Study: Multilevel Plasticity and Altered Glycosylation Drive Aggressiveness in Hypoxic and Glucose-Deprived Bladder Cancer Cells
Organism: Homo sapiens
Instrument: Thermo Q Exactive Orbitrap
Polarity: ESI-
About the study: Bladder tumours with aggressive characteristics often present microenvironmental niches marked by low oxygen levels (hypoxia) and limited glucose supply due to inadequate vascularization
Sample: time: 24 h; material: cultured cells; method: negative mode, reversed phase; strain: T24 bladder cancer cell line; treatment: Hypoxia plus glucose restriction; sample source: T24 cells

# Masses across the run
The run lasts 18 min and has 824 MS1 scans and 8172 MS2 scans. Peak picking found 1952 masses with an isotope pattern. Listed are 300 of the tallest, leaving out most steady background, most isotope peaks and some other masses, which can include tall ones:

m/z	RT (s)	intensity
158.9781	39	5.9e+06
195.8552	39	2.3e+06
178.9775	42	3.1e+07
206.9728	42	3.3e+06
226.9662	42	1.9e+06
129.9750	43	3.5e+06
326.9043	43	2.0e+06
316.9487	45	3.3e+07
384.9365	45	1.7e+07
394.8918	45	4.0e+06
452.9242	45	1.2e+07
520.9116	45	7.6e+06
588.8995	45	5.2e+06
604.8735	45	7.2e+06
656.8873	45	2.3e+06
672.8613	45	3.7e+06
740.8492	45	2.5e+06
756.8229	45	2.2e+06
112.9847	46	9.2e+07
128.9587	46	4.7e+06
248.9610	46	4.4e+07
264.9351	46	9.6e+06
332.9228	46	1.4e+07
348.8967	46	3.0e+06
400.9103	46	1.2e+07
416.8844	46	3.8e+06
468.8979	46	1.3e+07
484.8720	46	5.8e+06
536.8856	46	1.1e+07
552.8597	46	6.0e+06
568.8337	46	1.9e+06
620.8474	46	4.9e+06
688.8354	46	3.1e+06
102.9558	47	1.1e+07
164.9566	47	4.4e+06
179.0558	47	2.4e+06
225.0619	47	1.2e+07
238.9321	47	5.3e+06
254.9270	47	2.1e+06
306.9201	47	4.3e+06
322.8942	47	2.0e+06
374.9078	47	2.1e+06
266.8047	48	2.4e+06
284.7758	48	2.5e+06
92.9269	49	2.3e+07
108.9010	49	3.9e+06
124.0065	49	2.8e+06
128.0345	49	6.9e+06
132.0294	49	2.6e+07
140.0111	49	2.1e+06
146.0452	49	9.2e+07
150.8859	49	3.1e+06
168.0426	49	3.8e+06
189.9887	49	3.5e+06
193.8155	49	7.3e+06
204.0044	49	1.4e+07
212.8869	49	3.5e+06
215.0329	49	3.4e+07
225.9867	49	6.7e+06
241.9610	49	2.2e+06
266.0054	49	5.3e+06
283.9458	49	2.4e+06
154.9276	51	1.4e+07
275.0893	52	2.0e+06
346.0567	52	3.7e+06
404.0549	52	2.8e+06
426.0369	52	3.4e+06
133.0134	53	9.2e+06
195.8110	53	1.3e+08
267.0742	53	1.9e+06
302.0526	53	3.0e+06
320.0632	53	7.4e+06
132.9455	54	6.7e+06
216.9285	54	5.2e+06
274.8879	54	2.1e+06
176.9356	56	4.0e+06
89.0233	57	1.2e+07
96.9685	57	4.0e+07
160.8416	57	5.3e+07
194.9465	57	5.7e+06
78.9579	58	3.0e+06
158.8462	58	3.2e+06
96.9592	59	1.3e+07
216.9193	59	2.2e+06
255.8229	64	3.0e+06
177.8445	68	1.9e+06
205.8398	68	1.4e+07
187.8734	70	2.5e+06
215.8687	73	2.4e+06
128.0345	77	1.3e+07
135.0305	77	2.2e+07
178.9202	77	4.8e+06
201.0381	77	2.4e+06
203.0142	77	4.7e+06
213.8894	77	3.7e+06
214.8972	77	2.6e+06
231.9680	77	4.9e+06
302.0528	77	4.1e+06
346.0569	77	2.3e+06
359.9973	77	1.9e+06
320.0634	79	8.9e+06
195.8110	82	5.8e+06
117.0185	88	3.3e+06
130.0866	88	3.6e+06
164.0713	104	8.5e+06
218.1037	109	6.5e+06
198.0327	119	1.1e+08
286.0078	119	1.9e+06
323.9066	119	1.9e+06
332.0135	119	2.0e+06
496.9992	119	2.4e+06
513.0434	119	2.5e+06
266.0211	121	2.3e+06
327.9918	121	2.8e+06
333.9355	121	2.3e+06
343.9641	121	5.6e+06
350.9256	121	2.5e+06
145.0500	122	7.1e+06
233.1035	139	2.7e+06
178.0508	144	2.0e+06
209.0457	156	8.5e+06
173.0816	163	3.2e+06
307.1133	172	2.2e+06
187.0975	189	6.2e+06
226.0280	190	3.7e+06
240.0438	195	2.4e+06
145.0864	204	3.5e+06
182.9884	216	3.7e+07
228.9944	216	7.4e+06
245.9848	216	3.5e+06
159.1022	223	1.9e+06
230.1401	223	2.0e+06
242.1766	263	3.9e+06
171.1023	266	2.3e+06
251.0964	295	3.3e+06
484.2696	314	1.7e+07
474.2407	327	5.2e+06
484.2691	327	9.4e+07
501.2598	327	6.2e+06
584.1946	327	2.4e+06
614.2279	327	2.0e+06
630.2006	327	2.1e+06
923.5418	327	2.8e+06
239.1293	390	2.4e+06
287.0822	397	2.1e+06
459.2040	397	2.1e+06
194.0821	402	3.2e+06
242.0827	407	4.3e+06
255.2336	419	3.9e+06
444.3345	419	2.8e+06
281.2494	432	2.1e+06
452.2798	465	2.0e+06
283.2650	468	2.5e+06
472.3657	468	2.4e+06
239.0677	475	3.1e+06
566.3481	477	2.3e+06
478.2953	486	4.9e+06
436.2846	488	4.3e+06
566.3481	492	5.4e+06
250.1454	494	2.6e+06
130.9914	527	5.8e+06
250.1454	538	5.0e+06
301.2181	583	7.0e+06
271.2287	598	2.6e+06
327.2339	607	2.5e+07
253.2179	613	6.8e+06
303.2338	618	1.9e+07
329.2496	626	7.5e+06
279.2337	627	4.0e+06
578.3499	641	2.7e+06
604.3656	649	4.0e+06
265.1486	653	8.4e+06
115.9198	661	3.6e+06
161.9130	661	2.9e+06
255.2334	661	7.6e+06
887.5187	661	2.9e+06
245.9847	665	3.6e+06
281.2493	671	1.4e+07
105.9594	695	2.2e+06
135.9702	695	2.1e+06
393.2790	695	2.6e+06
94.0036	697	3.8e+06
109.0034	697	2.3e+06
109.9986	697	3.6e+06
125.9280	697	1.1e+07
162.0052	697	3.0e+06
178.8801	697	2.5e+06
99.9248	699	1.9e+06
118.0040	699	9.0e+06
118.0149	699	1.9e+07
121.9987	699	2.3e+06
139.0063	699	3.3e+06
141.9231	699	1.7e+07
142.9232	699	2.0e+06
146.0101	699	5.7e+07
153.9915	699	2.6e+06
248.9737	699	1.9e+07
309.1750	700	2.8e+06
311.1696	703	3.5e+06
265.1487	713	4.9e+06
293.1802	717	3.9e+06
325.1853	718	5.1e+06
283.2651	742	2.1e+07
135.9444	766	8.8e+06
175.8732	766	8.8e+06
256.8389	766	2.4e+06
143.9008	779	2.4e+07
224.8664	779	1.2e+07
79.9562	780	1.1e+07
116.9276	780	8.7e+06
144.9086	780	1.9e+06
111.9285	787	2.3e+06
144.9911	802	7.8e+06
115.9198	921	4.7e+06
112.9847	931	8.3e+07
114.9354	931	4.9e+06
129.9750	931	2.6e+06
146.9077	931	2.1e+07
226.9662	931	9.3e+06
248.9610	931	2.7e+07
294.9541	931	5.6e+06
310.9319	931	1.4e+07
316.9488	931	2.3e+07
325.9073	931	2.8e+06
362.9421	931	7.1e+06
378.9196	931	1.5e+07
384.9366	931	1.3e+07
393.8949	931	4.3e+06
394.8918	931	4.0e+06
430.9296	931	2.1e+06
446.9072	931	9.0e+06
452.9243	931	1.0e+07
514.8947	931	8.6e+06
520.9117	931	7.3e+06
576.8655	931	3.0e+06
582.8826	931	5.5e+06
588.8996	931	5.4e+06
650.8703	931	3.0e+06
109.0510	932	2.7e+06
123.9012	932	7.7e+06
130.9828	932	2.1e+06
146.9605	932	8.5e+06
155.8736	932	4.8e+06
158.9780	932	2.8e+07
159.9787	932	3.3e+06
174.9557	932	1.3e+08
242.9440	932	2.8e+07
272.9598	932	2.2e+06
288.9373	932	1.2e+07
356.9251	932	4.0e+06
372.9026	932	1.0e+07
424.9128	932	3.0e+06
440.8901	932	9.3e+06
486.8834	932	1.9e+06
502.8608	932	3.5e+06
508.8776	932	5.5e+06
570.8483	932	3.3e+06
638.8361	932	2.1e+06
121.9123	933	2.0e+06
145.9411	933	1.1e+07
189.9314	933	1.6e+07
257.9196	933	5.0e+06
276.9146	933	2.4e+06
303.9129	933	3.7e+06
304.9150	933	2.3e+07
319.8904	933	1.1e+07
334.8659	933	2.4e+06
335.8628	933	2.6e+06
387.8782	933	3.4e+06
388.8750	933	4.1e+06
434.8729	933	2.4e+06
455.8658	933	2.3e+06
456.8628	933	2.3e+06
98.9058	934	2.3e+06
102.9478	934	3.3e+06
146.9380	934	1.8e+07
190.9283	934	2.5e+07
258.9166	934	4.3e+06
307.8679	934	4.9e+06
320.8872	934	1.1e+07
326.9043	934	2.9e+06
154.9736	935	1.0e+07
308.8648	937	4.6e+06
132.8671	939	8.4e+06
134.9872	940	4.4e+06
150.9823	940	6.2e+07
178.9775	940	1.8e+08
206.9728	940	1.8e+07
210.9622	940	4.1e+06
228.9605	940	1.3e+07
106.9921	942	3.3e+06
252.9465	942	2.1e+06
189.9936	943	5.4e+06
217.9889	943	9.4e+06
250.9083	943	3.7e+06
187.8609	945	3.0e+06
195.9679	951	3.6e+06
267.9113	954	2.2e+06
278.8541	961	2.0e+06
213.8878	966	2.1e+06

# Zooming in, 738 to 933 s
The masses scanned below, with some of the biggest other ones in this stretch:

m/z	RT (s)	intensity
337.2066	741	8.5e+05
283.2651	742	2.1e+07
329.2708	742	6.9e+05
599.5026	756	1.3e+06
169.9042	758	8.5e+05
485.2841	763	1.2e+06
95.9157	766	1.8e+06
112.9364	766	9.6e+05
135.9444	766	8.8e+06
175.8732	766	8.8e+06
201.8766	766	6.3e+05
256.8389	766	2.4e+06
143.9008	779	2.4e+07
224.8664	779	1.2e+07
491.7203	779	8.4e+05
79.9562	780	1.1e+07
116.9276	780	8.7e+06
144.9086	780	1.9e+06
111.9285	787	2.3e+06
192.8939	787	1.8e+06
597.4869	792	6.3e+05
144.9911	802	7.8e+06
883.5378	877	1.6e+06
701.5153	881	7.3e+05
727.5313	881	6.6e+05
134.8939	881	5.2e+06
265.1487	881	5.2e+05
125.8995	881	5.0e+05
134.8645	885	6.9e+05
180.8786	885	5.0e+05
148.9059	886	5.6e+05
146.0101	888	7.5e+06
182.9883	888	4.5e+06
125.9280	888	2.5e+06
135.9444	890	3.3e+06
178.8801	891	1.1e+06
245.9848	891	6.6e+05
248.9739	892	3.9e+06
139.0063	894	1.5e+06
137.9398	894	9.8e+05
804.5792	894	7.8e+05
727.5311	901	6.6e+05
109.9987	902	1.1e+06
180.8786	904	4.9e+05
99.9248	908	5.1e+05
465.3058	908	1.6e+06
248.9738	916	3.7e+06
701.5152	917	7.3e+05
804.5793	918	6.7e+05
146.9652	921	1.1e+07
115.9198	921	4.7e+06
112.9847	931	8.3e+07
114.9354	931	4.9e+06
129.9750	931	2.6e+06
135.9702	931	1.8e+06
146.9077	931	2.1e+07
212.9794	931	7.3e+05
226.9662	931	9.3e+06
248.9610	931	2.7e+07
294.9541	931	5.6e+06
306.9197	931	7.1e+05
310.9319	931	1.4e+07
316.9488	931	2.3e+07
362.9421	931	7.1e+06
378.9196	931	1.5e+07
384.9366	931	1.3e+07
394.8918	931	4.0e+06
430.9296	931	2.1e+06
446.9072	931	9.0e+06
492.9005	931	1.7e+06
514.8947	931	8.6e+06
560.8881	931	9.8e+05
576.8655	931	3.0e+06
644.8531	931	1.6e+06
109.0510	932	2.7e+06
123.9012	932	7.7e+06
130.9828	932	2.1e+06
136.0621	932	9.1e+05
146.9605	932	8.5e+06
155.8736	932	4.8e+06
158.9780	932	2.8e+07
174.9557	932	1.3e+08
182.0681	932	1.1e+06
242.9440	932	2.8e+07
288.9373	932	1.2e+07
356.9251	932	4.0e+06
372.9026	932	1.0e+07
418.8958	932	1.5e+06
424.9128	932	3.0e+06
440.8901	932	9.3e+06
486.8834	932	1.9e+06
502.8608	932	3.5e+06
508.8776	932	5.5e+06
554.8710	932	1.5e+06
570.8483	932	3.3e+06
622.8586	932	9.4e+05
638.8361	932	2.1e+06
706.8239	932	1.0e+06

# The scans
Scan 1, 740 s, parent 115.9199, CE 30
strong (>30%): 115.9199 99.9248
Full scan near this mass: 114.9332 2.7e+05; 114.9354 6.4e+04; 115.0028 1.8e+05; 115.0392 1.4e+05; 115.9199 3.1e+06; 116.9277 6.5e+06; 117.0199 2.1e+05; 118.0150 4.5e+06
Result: Likely inorganic or metal-containing ion.

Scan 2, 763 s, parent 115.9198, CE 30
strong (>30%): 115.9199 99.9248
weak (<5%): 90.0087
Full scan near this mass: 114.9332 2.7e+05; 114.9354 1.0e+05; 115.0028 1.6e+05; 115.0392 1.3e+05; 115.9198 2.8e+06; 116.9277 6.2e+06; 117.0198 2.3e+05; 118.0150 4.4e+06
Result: Likely inorganic or metal-containing ion.

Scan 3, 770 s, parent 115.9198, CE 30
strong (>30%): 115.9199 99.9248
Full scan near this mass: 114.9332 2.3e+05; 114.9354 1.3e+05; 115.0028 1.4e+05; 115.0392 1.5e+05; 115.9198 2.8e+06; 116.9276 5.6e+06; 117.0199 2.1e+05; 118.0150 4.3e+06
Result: Likely inorganic or metal-containing ion.

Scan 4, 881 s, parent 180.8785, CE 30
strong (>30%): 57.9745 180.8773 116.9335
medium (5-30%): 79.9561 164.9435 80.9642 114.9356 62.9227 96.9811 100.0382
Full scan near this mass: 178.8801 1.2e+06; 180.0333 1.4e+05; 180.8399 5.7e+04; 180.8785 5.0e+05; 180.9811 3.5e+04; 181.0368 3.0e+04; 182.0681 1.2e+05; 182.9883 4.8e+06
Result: Likely inorganic or metal-containing ion.

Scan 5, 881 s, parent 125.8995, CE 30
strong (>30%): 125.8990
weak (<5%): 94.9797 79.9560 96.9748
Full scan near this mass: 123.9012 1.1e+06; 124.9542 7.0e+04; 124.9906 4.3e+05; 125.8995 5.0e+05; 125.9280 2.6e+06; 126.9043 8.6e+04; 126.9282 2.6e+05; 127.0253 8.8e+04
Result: Likely inorganic or metal-containing ion. This scan alone may not settle the call. The spectrum may be mixed.

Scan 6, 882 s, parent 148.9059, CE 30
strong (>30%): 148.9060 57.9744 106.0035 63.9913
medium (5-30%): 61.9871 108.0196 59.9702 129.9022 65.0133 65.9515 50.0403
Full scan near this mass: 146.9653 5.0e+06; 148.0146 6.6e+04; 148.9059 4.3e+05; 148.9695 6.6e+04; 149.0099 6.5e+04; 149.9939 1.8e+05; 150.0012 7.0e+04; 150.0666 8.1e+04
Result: Likely inorganic or metal-containing ion.

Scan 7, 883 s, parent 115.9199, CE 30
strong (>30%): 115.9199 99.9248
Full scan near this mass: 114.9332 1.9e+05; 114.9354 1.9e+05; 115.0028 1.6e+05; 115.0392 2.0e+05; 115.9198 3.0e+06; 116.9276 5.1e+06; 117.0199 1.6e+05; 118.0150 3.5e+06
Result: Likely inorganic or metal-containing ion.

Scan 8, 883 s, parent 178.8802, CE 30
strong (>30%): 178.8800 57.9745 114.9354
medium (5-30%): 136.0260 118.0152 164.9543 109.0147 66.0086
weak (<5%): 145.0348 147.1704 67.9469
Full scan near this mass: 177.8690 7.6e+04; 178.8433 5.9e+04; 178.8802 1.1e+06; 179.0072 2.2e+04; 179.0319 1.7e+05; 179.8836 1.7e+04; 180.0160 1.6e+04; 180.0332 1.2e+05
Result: Likely inorganic or metal-containing ion.

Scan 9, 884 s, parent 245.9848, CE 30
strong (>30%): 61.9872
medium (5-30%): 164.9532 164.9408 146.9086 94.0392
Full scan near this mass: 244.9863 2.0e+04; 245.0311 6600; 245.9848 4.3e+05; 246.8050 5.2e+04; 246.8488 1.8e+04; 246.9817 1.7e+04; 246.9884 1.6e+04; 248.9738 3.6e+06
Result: Likely inorganic or metal-containing ion.

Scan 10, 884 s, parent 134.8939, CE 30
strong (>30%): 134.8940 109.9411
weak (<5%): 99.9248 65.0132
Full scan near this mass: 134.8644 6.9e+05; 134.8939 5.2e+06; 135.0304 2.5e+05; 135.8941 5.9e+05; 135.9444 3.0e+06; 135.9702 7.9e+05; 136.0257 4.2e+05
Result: Likely inorganic or metal-containing ion.

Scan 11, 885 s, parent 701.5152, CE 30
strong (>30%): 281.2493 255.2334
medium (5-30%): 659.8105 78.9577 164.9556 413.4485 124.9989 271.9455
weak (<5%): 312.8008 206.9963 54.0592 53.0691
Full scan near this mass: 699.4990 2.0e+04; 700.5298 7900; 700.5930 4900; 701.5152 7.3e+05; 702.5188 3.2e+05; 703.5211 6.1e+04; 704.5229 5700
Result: Tentatively CCCCCCCCC=CCCCCCCCC(=O)OCC(COP(=O)(O)OCC)OC(=O)CCCCCCCCCCCCCCC or a related isomer (C39H75O8P, [M-H]-). This scan alone may not settle the call.
Peak assignments: 281.2493 C18H33O2- | 255.2334 C16H31O2-
Candidates for C39H75O8P [M-H]-, with the chance of each: CCCCCCCCC=CCCCCCCCC(=O)OCC(COP(=O)(O)OCC)OC(=O)CCCCCCCCCCCCCCC: 28% | 1-palmitoyl-2-oleoyl-glycero-3-phosphoethanol, CCCCCCCCC=CCCCCCCCC(=O)OC(COC(=O)CCCCCCCCCCCCCCC)COP(=O)(O)OCC: 25% | CCCCCC=CCCCCCCCCCCC(=O)OC(COC(=O)CCCCCCCCCCCCCCC)COP(=O)(O)OCC: 23% | CCCCCCCCC=CCCCCCCCC(=O)OCC(COC(=O)CCCCCCCCCCCCCCC)OP(=O)(O)OCC: 3% | something else: 21%

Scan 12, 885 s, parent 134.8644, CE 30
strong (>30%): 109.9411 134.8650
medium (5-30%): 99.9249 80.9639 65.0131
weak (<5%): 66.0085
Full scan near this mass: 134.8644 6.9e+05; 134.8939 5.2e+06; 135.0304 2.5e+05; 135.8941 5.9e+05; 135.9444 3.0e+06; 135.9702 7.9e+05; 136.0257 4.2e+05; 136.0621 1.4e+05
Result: Likely inorganic or metal-containing ion. The spectrum may be mixed.

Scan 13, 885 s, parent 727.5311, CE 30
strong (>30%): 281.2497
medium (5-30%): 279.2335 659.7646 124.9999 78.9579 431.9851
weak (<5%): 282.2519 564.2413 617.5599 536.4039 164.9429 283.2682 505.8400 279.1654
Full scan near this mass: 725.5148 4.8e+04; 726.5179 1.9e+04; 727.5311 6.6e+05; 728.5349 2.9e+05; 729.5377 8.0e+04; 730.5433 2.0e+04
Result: Probably PA 38:2, C41H77O8P, as [M-H]-. This scan alone may not settle the call.
Peak assignments: 281.2497 C18H33O2- | 279.2335 C18H31O2-

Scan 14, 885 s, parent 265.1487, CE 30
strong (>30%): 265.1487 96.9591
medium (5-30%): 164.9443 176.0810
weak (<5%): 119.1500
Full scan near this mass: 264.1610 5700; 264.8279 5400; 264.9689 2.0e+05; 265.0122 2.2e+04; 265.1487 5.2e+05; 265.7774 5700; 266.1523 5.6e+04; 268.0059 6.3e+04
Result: The ion is C12H25O4S-. This scan alone may not settle the call.

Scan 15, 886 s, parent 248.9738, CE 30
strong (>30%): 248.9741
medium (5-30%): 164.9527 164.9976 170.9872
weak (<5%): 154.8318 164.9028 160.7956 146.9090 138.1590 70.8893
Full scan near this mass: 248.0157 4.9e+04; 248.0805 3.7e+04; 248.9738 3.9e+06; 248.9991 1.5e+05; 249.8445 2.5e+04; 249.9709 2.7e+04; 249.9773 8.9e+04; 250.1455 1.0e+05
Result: Likely inorganic or metal-containing ion.

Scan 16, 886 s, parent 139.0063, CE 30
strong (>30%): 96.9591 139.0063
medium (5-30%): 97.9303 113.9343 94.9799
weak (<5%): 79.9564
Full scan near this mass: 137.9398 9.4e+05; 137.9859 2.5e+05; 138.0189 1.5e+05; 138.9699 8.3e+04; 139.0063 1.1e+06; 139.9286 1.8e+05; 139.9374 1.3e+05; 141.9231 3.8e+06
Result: Likely formula C3H8O4S ([M-H]-, ion C3H7O4S-).

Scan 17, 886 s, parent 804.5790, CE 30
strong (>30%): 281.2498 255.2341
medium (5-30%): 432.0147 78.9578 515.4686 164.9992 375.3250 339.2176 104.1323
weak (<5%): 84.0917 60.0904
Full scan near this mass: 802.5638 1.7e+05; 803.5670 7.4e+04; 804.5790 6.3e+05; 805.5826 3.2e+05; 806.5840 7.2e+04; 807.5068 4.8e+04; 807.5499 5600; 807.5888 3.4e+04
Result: Probably PC 34:1, C42H82NO8P, as [M+HCOO]-.
Peak assignments: 515.4686 C31H63O5- | 339.2176 C19H31O5- | 281.2498 C18H33O2- | 255.2341 C16H31O2-

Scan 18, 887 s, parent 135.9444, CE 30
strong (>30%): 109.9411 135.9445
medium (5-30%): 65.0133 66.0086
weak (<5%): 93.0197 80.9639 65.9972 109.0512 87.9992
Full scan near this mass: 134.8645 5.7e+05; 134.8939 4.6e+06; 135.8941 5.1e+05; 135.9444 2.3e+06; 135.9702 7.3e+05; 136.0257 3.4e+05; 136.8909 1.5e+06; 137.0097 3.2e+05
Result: Likely inorganic or metal-containing ion. This scan alone may not settle the call.

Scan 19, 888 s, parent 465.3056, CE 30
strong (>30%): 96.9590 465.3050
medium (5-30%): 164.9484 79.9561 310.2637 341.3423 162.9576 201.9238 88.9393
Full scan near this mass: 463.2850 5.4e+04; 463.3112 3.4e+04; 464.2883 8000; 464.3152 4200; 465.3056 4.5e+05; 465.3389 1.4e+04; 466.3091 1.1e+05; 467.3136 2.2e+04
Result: Best ion formula, uncertain: C27H45O4S-.

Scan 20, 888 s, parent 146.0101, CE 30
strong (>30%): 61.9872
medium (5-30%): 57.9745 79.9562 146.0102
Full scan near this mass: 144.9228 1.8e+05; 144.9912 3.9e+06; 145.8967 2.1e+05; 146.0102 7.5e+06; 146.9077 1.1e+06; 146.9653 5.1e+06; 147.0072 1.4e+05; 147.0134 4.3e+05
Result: Likely inorganic or metal-containing ion. This scan alone may not settle the call.

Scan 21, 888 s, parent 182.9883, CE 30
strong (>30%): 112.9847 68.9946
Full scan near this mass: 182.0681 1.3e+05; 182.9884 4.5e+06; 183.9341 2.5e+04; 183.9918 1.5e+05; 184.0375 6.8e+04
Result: Best ion formula, uncertain: C3HF6O2-.

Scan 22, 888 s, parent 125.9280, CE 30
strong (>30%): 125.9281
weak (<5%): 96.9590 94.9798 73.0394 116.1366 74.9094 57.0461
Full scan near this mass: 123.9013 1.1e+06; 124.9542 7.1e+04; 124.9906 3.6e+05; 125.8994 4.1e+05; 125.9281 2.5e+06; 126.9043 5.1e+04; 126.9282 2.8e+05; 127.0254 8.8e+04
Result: Likely inorganic or metal-containing ion. This scan alone may not settle the call.

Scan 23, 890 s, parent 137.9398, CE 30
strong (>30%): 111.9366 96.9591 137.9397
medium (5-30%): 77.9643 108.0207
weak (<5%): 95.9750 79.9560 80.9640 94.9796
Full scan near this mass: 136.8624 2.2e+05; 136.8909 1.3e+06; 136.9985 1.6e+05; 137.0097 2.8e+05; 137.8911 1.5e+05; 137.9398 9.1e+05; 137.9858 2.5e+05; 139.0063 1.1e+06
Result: Likely inorganic or metal-containing ion.

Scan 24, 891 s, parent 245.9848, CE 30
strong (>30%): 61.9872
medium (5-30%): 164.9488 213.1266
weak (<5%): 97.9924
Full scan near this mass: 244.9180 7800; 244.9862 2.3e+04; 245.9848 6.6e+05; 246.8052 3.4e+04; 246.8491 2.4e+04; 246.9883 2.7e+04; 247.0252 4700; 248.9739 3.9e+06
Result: Likely inorganic or metal-containing ion.

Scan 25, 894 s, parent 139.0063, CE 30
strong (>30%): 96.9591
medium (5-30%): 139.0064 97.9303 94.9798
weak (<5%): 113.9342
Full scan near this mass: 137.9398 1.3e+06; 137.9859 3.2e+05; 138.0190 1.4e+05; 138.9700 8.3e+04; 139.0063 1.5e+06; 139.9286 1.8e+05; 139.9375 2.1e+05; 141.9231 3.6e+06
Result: Likely formula C3H8O4S ([M-H]-, ion C3H7O4S-).

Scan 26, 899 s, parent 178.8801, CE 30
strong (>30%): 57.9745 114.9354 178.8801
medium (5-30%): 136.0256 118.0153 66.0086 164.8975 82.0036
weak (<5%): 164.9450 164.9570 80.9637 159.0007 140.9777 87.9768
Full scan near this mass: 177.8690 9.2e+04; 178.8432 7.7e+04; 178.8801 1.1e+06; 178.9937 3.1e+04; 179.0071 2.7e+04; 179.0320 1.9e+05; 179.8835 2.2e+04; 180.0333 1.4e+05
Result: Likely inorganic or metal-containing ion.

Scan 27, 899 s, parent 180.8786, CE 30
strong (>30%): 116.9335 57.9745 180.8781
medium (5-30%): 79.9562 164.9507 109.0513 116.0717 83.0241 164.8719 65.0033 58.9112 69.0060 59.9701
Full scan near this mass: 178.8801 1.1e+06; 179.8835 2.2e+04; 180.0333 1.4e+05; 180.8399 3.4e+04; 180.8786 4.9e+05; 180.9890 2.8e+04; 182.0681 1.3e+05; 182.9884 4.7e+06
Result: Likely inorganic or metal-containing ion.

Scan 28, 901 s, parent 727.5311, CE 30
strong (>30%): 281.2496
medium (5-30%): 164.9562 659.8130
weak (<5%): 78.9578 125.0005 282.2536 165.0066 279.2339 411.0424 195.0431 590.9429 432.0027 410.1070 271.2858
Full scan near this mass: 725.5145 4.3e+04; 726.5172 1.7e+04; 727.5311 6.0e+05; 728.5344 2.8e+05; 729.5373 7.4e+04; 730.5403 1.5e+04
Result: Probably PA 38:2, C41H77O8P, as [M-H]-. This scan alone may not settle the call.
Peak assignments: 281.2496 C18H33O2- | 125.0005 C2H6O4P-

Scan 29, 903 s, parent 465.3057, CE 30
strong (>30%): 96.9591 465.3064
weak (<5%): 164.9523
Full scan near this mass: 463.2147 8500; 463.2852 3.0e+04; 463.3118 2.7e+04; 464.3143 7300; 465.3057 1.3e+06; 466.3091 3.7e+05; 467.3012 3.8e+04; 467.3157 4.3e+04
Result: The ion is C27H45O4S-. This scan alone may not settle the call.

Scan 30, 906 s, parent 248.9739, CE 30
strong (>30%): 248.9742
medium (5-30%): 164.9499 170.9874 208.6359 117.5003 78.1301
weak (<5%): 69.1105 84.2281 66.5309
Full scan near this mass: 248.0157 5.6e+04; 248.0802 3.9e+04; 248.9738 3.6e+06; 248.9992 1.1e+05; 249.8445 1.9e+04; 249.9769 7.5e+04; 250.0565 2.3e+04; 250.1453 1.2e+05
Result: Likely inorganic or metal-containing ion.

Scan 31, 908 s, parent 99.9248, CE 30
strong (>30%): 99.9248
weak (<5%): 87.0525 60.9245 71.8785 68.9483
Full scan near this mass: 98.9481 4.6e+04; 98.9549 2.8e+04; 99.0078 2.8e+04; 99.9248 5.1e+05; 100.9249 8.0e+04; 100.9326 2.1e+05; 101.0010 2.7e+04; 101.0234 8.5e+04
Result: Likely inorganic or metal-containing ion.

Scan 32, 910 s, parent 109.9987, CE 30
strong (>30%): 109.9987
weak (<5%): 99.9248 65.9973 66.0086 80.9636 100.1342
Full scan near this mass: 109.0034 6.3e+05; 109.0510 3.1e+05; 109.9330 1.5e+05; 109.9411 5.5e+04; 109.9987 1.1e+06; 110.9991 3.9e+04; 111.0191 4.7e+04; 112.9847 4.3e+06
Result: Likely inorganic or metal-containing ion. This scan alone may not settle the call.

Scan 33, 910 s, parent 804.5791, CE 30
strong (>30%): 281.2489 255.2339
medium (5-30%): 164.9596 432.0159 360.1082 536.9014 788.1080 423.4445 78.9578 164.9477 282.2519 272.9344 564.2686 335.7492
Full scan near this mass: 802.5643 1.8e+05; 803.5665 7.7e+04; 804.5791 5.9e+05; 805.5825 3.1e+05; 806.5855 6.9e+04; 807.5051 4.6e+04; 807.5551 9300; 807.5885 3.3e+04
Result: Probably PC 34:1, C42H82NO8P, as [M+HCOO]-.
Peak assignments: 360.1082 C11H23NO10P- | 281.2489 C18H33O2- | 255.2339 C16H31O2- | 164.9596 C3H2O6P-

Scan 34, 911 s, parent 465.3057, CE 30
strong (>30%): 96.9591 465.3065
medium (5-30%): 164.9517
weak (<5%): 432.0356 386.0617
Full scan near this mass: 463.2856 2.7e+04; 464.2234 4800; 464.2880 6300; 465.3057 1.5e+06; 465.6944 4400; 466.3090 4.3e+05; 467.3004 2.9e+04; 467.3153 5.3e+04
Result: The ion is C27H45O4S-. This scan alone may not settle the call.

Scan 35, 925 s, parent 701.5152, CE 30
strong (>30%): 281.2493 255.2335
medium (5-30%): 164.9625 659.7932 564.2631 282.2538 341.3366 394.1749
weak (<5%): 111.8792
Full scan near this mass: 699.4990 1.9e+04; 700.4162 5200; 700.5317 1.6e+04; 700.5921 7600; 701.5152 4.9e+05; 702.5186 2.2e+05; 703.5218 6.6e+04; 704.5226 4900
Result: Likely formula C39H75O8P ([M-H]-, ion C39H74O8P-).
Peak assignments: 281.2493 C18H33O2- | 255.2335 C16H31O2-
Candidates for C39H75O8P [M-H]-, with the chance of each: CCCCCC=CCCCCCCCCCCC(=O)OC(COC(=O)CCCCCCCCCCCCCCC)COP(=O)(O)OCC: 19% | CCCCCCCCC=CCCCCCCCC(=O)OCC(COP(=O)(O)OCC)OC(=O)CCCCCCCCCCCCCCC: 15% | something else: 66%

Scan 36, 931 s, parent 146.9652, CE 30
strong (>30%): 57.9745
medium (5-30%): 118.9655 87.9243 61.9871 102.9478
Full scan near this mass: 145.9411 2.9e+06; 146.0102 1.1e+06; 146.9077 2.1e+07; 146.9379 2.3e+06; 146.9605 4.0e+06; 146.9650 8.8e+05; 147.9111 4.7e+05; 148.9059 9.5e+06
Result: Likely inorganic or metal-containing ion. The spectrum may be mixed.

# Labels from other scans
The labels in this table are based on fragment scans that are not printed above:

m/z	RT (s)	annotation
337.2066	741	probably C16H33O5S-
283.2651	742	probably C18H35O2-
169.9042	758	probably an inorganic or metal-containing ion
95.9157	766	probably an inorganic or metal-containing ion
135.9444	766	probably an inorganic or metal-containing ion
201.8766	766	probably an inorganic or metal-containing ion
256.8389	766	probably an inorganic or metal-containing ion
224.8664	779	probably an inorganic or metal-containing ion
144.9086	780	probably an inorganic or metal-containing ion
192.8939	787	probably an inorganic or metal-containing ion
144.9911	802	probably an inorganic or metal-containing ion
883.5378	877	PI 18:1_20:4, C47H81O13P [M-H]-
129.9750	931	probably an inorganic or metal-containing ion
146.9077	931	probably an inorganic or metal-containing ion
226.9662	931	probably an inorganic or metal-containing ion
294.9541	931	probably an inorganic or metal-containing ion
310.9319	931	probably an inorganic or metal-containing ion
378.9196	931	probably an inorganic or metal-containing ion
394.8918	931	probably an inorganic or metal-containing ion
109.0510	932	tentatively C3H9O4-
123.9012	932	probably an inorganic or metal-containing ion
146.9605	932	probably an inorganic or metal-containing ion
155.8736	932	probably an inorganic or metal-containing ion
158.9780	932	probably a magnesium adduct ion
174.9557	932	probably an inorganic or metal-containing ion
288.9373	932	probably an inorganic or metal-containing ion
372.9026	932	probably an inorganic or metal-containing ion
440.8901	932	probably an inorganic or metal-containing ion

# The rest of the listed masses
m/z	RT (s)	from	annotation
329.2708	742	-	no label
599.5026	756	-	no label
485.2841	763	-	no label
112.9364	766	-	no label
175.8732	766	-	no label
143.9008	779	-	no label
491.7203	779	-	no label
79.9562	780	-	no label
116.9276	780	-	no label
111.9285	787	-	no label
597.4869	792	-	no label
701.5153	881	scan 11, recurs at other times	tentatively CCCCCCCCC=CCCCCCCCC(=O)OCC(COP(=O)(O)OCC)OC(=O)CCCCCCCCCCCCCCC or an isomer, C39H75O8P [M-H]- (perhaps background, or a peak's tail)
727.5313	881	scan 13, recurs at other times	likely PA 38:2, C41H77O8P [M-H]- (perhaps background, or a peak's tail)
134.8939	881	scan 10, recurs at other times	probably an inorganic or metal-containing ion (perhaps background, or a peak's tail)
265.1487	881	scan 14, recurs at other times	probably C12H25O4S- (perhaps background, or a peak's tail)
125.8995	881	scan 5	probably an inorganic or metal-containing ion
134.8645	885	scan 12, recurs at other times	probably an inorganic or metal-containing ion (perhaps background, or a peak's tail)
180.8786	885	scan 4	probably an inorganic or metal-containing ion
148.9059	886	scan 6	probably an inorganic or metal-containing ion
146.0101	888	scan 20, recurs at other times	probably an inorganic or metal-containing ion (perhaps background, or a peak's tail)
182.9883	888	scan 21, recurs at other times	tentatively C3HF6O2- (perhaps background, or a peak's tail)
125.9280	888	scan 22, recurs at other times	probably an inorganic or metal-containing ion (perhaps background, or a peak's tail)
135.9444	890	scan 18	probably an inorganic or metal-containing ion
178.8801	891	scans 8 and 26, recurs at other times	probably an inorganic or metal-containing ion (perhaps background, or a peak's tail)
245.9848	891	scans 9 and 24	probably an inorganic or metal-containing ion
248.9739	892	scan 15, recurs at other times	probably an inorganic or metal-containing ion (perhaps background, or a peak's tail)
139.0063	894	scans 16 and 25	probably C3H8O4S [M-H]-
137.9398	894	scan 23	probably an inorganic or metal-containing ion
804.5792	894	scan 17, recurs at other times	likely PC 34:1, C42H82NO8P [M+HCOO]- (perhaps background, or a peak's tail)
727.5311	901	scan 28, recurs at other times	likely PA 38:2, C41H77O8P [M-H]- (perhaps background, or a peak's tail)
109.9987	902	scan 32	probably an inorganic or metal-containing ion
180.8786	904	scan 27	probably an inorganic or metal-containing ion
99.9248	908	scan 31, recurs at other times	probably an inorganic or metal-containing ion (perhaps background, or a peak's tail)
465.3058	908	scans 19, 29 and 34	tentatively C27H45O4S-
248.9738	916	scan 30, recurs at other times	probably an inorganic or metal-containing ion (perhaps background, or a peak's tail)
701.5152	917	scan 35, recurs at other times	probably C39H75O8P [M-H]- (perhaps background, or a peak's tail)
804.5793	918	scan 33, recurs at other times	likely PC 34:1, C42H82NO8P [M+HCOO]- (perhaps background, or a peak's tail)
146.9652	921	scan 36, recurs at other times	probably an inorganic or metal-containing ion (perhaps background, or a peak's tail)
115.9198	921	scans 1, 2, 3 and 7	probably an inorganic or metal-containing ion
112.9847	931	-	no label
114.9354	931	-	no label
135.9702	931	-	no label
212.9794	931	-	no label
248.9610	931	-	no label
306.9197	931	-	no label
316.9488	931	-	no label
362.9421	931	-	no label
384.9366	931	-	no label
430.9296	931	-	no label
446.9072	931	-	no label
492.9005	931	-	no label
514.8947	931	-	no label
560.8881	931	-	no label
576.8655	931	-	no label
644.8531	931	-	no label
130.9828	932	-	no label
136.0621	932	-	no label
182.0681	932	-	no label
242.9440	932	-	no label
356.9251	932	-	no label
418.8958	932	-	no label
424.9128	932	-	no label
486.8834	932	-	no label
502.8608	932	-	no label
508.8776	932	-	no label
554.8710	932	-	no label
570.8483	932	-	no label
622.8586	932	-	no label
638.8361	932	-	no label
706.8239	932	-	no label